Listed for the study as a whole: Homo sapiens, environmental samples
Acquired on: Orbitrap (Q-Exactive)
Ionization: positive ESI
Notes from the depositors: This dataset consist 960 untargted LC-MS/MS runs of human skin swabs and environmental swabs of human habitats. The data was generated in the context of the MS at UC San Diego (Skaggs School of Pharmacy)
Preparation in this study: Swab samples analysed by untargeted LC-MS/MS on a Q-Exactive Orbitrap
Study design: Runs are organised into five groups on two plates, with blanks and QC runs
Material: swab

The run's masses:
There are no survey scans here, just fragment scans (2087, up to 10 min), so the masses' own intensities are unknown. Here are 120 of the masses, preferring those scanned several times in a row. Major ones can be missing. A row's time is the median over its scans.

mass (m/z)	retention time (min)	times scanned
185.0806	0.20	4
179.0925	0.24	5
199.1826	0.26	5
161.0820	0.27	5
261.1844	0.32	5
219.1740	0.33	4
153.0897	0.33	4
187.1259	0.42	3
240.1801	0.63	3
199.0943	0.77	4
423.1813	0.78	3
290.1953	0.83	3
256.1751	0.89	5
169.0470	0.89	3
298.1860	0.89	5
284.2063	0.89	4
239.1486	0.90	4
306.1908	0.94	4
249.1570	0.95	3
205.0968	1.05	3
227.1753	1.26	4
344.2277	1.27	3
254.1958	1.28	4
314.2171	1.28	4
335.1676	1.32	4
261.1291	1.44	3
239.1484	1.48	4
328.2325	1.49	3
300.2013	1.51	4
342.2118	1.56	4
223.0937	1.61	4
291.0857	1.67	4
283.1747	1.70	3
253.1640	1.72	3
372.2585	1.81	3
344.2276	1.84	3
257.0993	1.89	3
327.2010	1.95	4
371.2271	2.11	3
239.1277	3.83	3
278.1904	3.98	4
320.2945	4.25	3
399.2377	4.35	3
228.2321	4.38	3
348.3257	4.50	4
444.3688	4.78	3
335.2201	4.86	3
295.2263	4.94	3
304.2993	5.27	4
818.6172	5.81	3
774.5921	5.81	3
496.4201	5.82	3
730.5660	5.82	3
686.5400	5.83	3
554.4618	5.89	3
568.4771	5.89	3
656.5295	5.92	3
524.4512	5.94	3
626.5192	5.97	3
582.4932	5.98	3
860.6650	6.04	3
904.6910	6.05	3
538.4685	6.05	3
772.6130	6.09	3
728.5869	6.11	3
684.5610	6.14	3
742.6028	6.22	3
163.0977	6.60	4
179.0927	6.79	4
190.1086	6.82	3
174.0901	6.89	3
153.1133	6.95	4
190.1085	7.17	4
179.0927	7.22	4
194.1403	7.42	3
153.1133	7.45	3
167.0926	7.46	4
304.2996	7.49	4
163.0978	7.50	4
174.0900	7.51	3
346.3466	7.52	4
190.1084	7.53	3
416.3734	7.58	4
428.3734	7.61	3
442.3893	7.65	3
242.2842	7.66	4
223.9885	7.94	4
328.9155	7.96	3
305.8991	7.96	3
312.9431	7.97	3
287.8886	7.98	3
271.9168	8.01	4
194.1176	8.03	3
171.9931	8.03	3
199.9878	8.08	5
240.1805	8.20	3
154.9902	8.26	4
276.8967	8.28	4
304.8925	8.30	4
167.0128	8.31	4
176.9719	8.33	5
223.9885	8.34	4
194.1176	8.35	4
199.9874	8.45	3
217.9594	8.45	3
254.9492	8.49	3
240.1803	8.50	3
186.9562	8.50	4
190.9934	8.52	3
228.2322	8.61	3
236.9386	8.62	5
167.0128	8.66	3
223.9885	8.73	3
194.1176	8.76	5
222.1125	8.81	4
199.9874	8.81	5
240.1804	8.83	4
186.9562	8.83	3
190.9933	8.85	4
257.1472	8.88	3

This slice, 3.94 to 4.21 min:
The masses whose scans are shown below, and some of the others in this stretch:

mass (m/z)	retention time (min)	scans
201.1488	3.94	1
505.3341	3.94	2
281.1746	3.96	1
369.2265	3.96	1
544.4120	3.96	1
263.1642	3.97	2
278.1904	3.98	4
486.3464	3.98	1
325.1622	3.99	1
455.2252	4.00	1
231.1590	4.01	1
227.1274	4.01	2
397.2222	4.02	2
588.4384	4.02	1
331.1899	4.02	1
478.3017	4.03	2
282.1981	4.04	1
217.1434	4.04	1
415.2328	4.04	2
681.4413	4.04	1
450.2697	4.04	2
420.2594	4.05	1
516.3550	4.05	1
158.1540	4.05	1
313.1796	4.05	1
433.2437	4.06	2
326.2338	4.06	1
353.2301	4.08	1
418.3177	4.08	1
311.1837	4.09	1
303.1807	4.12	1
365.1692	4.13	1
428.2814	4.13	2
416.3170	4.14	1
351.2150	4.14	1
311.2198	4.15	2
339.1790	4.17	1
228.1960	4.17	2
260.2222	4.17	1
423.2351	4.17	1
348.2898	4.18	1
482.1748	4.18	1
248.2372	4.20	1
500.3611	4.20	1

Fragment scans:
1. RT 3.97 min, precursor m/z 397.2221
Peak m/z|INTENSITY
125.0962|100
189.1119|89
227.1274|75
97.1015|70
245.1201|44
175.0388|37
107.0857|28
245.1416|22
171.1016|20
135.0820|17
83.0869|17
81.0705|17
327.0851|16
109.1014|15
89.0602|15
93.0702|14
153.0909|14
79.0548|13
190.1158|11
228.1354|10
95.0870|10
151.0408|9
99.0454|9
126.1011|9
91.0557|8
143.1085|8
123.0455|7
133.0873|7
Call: Tentative formulas, best first: C21H33O7+ 0.57. The first would be C21H32O7 as [M+H]+. Assuming C21H33O7+: assigned ions: 227.1274 C12H19O4+, 189.1119 C9H17O4+, 175.0388 C10H7O3+, 171.1016 C9H15O3+, 153.0909 C9H13O2+, 125.0962 C8H13O+, 109.1014 C8H13+, 107.0857 C8H11+, 97.1015 C7H13+, 93.0702 C7H9+, 89.0602 C4H9O2+, 81.0705 C6H9+, 79.0548 C6H7+.

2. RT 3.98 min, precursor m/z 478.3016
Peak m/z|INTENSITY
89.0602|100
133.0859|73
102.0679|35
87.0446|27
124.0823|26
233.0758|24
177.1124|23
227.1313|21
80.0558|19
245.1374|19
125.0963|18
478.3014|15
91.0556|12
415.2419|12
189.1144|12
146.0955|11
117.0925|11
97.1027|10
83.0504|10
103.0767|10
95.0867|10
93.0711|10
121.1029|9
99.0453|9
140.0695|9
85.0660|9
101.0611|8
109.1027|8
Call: Ion formula probably C23H44NO9+. A better scan would help confirm this.
Peaks:
- 87.0446 C4H7O2+
- 89.0602 C4H9O2+
- 125.0963 C8H13O+
- 189.1144 C12H15NO+•
- 227.1313 C15H17NO+•
- 478.3014 C23H44NO9+ (precursor)

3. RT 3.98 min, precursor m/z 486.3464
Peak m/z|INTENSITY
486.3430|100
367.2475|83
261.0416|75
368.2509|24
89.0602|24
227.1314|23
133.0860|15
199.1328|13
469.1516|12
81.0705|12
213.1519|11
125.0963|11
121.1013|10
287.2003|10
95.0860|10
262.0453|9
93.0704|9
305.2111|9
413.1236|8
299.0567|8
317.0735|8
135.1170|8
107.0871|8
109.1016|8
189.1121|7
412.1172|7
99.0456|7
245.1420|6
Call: By mass alone: 135.1170 C10H15+, 125.0963 C8H13O+, 121.1013 C9H13+, 109.1016 C8H13+, 95.0860 C7H11+, 93.0704 C7H9+, 89.0602 C4H9O2+, 81.0705 C6H9+.

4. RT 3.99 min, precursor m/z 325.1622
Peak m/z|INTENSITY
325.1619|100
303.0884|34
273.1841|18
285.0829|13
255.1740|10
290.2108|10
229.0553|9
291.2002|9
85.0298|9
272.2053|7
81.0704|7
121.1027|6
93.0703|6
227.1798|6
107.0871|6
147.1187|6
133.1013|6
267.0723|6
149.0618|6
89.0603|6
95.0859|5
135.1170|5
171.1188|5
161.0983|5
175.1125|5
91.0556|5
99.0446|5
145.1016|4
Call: Ion formula probably C15H26NaO6+. This spectrum alone may not be enough to confirm it.

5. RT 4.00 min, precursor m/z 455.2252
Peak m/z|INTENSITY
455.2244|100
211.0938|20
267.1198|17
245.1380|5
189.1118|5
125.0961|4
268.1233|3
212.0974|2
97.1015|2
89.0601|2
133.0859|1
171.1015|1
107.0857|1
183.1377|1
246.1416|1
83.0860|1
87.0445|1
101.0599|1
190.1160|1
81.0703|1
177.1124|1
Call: Ion formula probably C21H36NaO9+.
Peaks:
- 89.0601 C4H9O2+
- 97.1015 C7H13+
- 107.0857 C8H11+
- 125.0961 C8H13O+
- 171.1015 C9H15O3+
- 183.1377 C11H19O2+
- 189.1118 C9H17O4+
- 211.0938 C9H16NaO4+
- 245.1380 C12H21O5+
- 267.1198 C12H20NaO5+
- 455.2244 C21H36NaO9+ (precursor)

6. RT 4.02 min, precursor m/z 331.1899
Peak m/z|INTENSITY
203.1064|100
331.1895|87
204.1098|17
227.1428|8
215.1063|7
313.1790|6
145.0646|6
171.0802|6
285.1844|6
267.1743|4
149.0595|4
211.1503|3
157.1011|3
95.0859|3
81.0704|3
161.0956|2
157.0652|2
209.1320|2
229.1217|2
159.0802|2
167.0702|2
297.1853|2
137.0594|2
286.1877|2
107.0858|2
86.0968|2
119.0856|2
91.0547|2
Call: [M+H]+ of C20H26O4; best candidate, uncertain: 15-Hydroxy-7-oxodehydroabietic acid, CC(C)(O)c1ccc2c(c1)C(=O)CC1C(C)(C(=O)O)CCCC21C. Likely class: Prenol lipids.
Peaks:
- 145.0646 C10H9O+
- 171.0802 C12H11O+
- 203.1064 C13H15O2+
- 215.1063 C14H15O2+
- 227.1428 C16H19O+
- 267.1743 C19H23O+ (CH2O2 + H2O lost)
- 285.1844 C19H25O2+ (CH2O2 lost)
- 331.1895 C20H27O4+ (precursor)
Ranked candidates for C20H26O4 [M+H]+:
- 15-Hydroxy-7-oxodehydroabietic acid, CC(C)(O)c1ccc2c(c1)C(=O)CC1C(C)(C(=O)O)CCCC21C (61%)
- none of these (39%)

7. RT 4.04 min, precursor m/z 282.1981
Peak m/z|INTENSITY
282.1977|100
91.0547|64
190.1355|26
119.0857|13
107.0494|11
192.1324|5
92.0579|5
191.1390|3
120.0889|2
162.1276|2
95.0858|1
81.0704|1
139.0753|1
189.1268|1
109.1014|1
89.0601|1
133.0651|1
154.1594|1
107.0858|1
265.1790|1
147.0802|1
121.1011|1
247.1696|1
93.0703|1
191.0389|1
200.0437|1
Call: Ion formula probably C17H29ClN+.
Peaks:
- 91.0547 C7H7+
- 119.0857 C9H11+
- 190.1355 C10H21ClN+ (C7H8 lost)
- 282.1977 C17H29ClN+ (precursor)

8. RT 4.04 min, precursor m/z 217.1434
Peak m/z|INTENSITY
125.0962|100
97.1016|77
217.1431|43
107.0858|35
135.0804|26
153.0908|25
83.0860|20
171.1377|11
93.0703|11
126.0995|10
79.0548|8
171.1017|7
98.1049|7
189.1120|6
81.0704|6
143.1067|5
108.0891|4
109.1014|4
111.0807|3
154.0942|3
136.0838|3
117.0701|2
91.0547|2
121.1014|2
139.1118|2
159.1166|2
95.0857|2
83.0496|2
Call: [M+H]+ of C11H20O4; best candidate, uncertain: azelaic acid monoethyl ester, CCOC(=O)CCCCCCCC(=O)O.
Peaks:
- 79.0548 C6H7+
- 81.0704 C6H9+
- 83.0860 C6H11+
- 93.0703 C7H9+
- 97.1016 C7H13+
- 107.0858 C8H11+
- 125.0962 C8H13O+ (C3H8O3 lost)
- 135.0804 C9H11O+
- 143.1067 C8H15O2+ (C3H6O2 lost)
- 153.0908 C9H13O2+
- 171.1017 C9H15O3+ (C2H6O lost)
- 171.1377 C10H19O2+ (CH2O2 lost)
- 189.1120 C9H17O4+ (C2H4 lost)
- 217.1431 C11H21O4+ (precursor)
Ranked candidates for C11H20O4 [M+H]+:
- azelaic acid monoethyl ester, CCOC(=O)CCCCCCCC(=O)O (55%)
- Undecanedioic acid, O=C(O)CCCCCCCCCC(=O)O (3%)
- none of these (42%)

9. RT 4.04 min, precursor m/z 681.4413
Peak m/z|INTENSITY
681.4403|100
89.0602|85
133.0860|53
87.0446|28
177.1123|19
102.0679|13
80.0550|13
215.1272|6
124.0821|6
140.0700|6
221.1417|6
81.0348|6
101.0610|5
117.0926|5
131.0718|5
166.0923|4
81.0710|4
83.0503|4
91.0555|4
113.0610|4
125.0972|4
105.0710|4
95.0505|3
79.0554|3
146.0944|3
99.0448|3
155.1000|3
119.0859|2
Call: Ion formula probably C32H66NaO13+. Another ion of the same compound would help confirm this.
Peaks:
- 81.0710 C6H9+
- 87.0446 C4H7O2+
- 89.0602 C4H9O2+
- 105.0710 C8H9+
- 125.0972 C8H13O+
- 215.1272 C11H19O4+
- 681.4403 C32H66NaO13+ (precursor)

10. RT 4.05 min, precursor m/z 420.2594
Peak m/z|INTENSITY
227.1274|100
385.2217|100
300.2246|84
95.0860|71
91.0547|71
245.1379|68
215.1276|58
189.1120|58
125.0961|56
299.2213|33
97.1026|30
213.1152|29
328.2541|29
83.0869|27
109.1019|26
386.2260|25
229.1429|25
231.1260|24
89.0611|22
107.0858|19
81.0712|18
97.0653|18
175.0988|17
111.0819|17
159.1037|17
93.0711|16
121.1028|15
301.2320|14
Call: Ion formula probably C20H38NO8+.
Peaks:
- 91.0547 C7H7+
- 95.0860 C7H11+
- 97.0653 C6H9O+
- 107.0858 C8H11+
- 109.1019 C8H13+
- 125.0961 C8H13O+
- 159.1037 C11H13N+•
- 175.0988 C11H13NO+•
- 189.1120 C9H17O4+
- 213.1152 C14H15NO+•
- 215.1276 C11H19O4+
- 227.1274 C12H19O4+
- 229.1429 C12H21O4+
- 231.1260 C14H17NO2+•
- 245.1379 C12H21O5+
- 299.2213 C17H31O4+
- 385.2217 C20H33O7+ (H2O + NH3 lost)

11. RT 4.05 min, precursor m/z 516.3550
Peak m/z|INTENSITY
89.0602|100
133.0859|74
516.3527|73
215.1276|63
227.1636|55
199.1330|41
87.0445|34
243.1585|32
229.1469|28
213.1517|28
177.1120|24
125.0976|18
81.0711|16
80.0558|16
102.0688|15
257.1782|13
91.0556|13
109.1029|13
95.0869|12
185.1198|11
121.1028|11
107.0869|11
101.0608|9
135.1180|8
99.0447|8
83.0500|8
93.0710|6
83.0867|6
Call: By mass alone: 99.0447 C5H7O2+, 89.0602 C4H9O2+, 87.0445 C4H7O2+.

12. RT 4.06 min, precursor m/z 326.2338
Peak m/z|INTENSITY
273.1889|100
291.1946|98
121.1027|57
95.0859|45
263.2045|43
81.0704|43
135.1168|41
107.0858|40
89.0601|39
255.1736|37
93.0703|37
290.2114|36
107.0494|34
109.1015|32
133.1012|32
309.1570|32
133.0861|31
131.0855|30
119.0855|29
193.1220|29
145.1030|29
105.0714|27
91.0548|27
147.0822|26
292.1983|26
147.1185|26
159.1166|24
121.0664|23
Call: Ion formula C18H32NO4+; adduct and structure open.

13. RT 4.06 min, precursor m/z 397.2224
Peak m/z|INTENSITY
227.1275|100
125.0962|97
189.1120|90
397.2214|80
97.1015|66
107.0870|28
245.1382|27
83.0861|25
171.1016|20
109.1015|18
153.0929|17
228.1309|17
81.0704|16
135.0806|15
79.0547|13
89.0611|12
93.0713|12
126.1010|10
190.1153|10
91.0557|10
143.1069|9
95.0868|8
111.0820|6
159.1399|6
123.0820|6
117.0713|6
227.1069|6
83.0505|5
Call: Tentative formulas, best first: C21H33O7+ 0.84. The first would be C21H32O7 as [M+H]+. Assuming C21H33O7+: assigned product ions: 245.1382 C12H21O5+, 227.1275 C12H19O4+, 189.1120 C9H17O4+, 171.1016 C9H15O3+, 143.1069 C8H15O2+, 135.0806 C9H11O+, 125.0962 C8H13O+, 109.1015 C8H13+, 97.1015 C7H13+, 83.0861 C6H11+, 81.0704 C6H9+, 79.0547 C6H7+.

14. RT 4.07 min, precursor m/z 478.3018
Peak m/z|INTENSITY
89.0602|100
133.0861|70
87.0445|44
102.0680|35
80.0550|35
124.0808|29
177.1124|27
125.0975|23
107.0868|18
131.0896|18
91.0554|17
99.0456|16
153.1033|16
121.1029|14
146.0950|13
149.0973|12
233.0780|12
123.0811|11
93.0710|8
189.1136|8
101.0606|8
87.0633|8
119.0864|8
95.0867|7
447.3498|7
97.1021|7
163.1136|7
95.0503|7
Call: C23H44NO9+; most likely C23H40O9 as [M+NH4]+. No structure assigned. A better scan would help confirm this.
Peaks:
- 87.0445 C4H7O2+
- 89.0602 C4H9O2+
- 93.0710 C7H9+
- 95.0503 C6H7O+
- 95.0867 C7H11+
- 97.1021 C7H13+
- 101.0606 C5H9O2+
- 119.0864 C9H11+
- 123.0811 C8H11O+
- 149.0973 C10H13O+

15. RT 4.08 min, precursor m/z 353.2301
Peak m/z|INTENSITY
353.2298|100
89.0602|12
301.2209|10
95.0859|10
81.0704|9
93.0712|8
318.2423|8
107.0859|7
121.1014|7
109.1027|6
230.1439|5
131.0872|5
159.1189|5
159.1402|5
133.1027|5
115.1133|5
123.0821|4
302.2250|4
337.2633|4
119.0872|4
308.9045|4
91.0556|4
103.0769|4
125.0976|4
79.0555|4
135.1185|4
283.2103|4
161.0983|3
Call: By mass alone: 121.1014 C9H13+, 107.0859 C8H11+, 95.0859 C7H11+, 89.0602 C4H9O2+, 81.0704 C6H9+.

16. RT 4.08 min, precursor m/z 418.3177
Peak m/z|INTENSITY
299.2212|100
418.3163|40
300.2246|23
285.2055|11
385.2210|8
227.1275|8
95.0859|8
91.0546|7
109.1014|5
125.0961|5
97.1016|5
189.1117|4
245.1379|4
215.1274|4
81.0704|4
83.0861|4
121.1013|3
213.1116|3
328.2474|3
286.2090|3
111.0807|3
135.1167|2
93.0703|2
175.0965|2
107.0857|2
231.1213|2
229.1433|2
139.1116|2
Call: By mass alone: 125.0961 C8H13O+, 109.1014 C8H13+, 95.0859 C7H11+, 91.0546 C7H7+.

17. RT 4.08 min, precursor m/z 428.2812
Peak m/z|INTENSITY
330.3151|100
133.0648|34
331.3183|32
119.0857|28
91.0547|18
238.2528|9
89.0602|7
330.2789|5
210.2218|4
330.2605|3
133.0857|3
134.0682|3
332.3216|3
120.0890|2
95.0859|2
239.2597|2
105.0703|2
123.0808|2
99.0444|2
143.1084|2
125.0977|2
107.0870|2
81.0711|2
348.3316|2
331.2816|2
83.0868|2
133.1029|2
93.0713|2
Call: By mass alone: 119.0857 C9H11+, 91.0547 C7H7+, 89.0602 C4H9O2+.

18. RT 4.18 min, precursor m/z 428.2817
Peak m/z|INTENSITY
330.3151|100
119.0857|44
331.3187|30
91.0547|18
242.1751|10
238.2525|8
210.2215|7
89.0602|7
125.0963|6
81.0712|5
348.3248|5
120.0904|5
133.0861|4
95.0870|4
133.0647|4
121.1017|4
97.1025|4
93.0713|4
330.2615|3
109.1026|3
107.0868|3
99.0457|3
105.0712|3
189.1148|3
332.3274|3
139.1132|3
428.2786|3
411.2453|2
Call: Tentative formulas, best first: C23H42NO4S+ 0.39. By mass alone: 125.0963 C8H13O+, 119.0857 C9H11+, 91.0547 C7H7+, 89.0602 C4H9O2+.

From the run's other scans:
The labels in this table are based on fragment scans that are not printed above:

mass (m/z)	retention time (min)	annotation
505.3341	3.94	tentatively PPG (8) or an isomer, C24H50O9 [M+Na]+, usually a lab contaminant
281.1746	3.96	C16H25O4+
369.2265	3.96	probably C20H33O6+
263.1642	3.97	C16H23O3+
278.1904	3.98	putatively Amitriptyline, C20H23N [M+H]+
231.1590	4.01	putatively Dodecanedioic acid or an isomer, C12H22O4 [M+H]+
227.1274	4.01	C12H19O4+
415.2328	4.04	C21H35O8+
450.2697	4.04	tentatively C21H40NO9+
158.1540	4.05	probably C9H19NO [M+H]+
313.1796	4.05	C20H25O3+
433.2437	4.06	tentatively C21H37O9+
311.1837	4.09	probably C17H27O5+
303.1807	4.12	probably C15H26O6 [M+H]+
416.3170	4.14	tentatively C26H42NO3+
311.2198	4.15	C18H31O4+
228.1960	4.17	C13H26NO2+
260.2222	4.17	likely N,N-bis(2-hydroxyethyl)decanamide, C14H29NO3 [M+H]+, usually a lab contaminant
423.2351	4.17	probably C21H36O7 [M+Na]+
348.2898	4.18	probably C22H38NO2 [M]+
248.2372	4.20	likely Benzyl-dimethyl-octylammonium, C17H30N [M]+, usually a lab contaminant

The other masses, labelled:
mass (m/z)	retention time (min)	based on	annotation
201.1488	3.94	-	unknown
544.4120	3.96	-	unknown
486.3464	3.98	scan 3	unknown
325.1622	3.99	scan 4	tentatively C15H26NaO6+
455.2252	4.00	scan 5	tentatively C21H36NaO9+
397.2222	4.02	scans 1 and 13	unknown
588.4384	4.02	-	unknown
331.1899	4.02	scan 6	tentatively 15-Hydroxy-7-oxodehydroabietic acid, C20H26O4 [M+H]+
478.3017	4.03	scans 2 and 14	probably C23H40O9 [M+NH4]+
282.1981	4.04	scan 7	tentatively C17H29ClN+
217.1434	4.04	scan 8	tentatively azelaic acid monoethyl ester, C11H20O4 [M+H]+
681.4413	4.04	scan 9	tentatively C32H66NaO13+
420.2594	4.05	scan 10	tentatively C20H38NO8+
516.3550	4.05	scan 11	unknown
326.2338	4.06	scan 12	probably C18H32NO4+
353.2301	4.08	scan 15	unknown
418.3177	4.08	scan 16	unknown
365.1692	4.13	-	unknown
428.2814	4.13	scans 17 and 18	unknown
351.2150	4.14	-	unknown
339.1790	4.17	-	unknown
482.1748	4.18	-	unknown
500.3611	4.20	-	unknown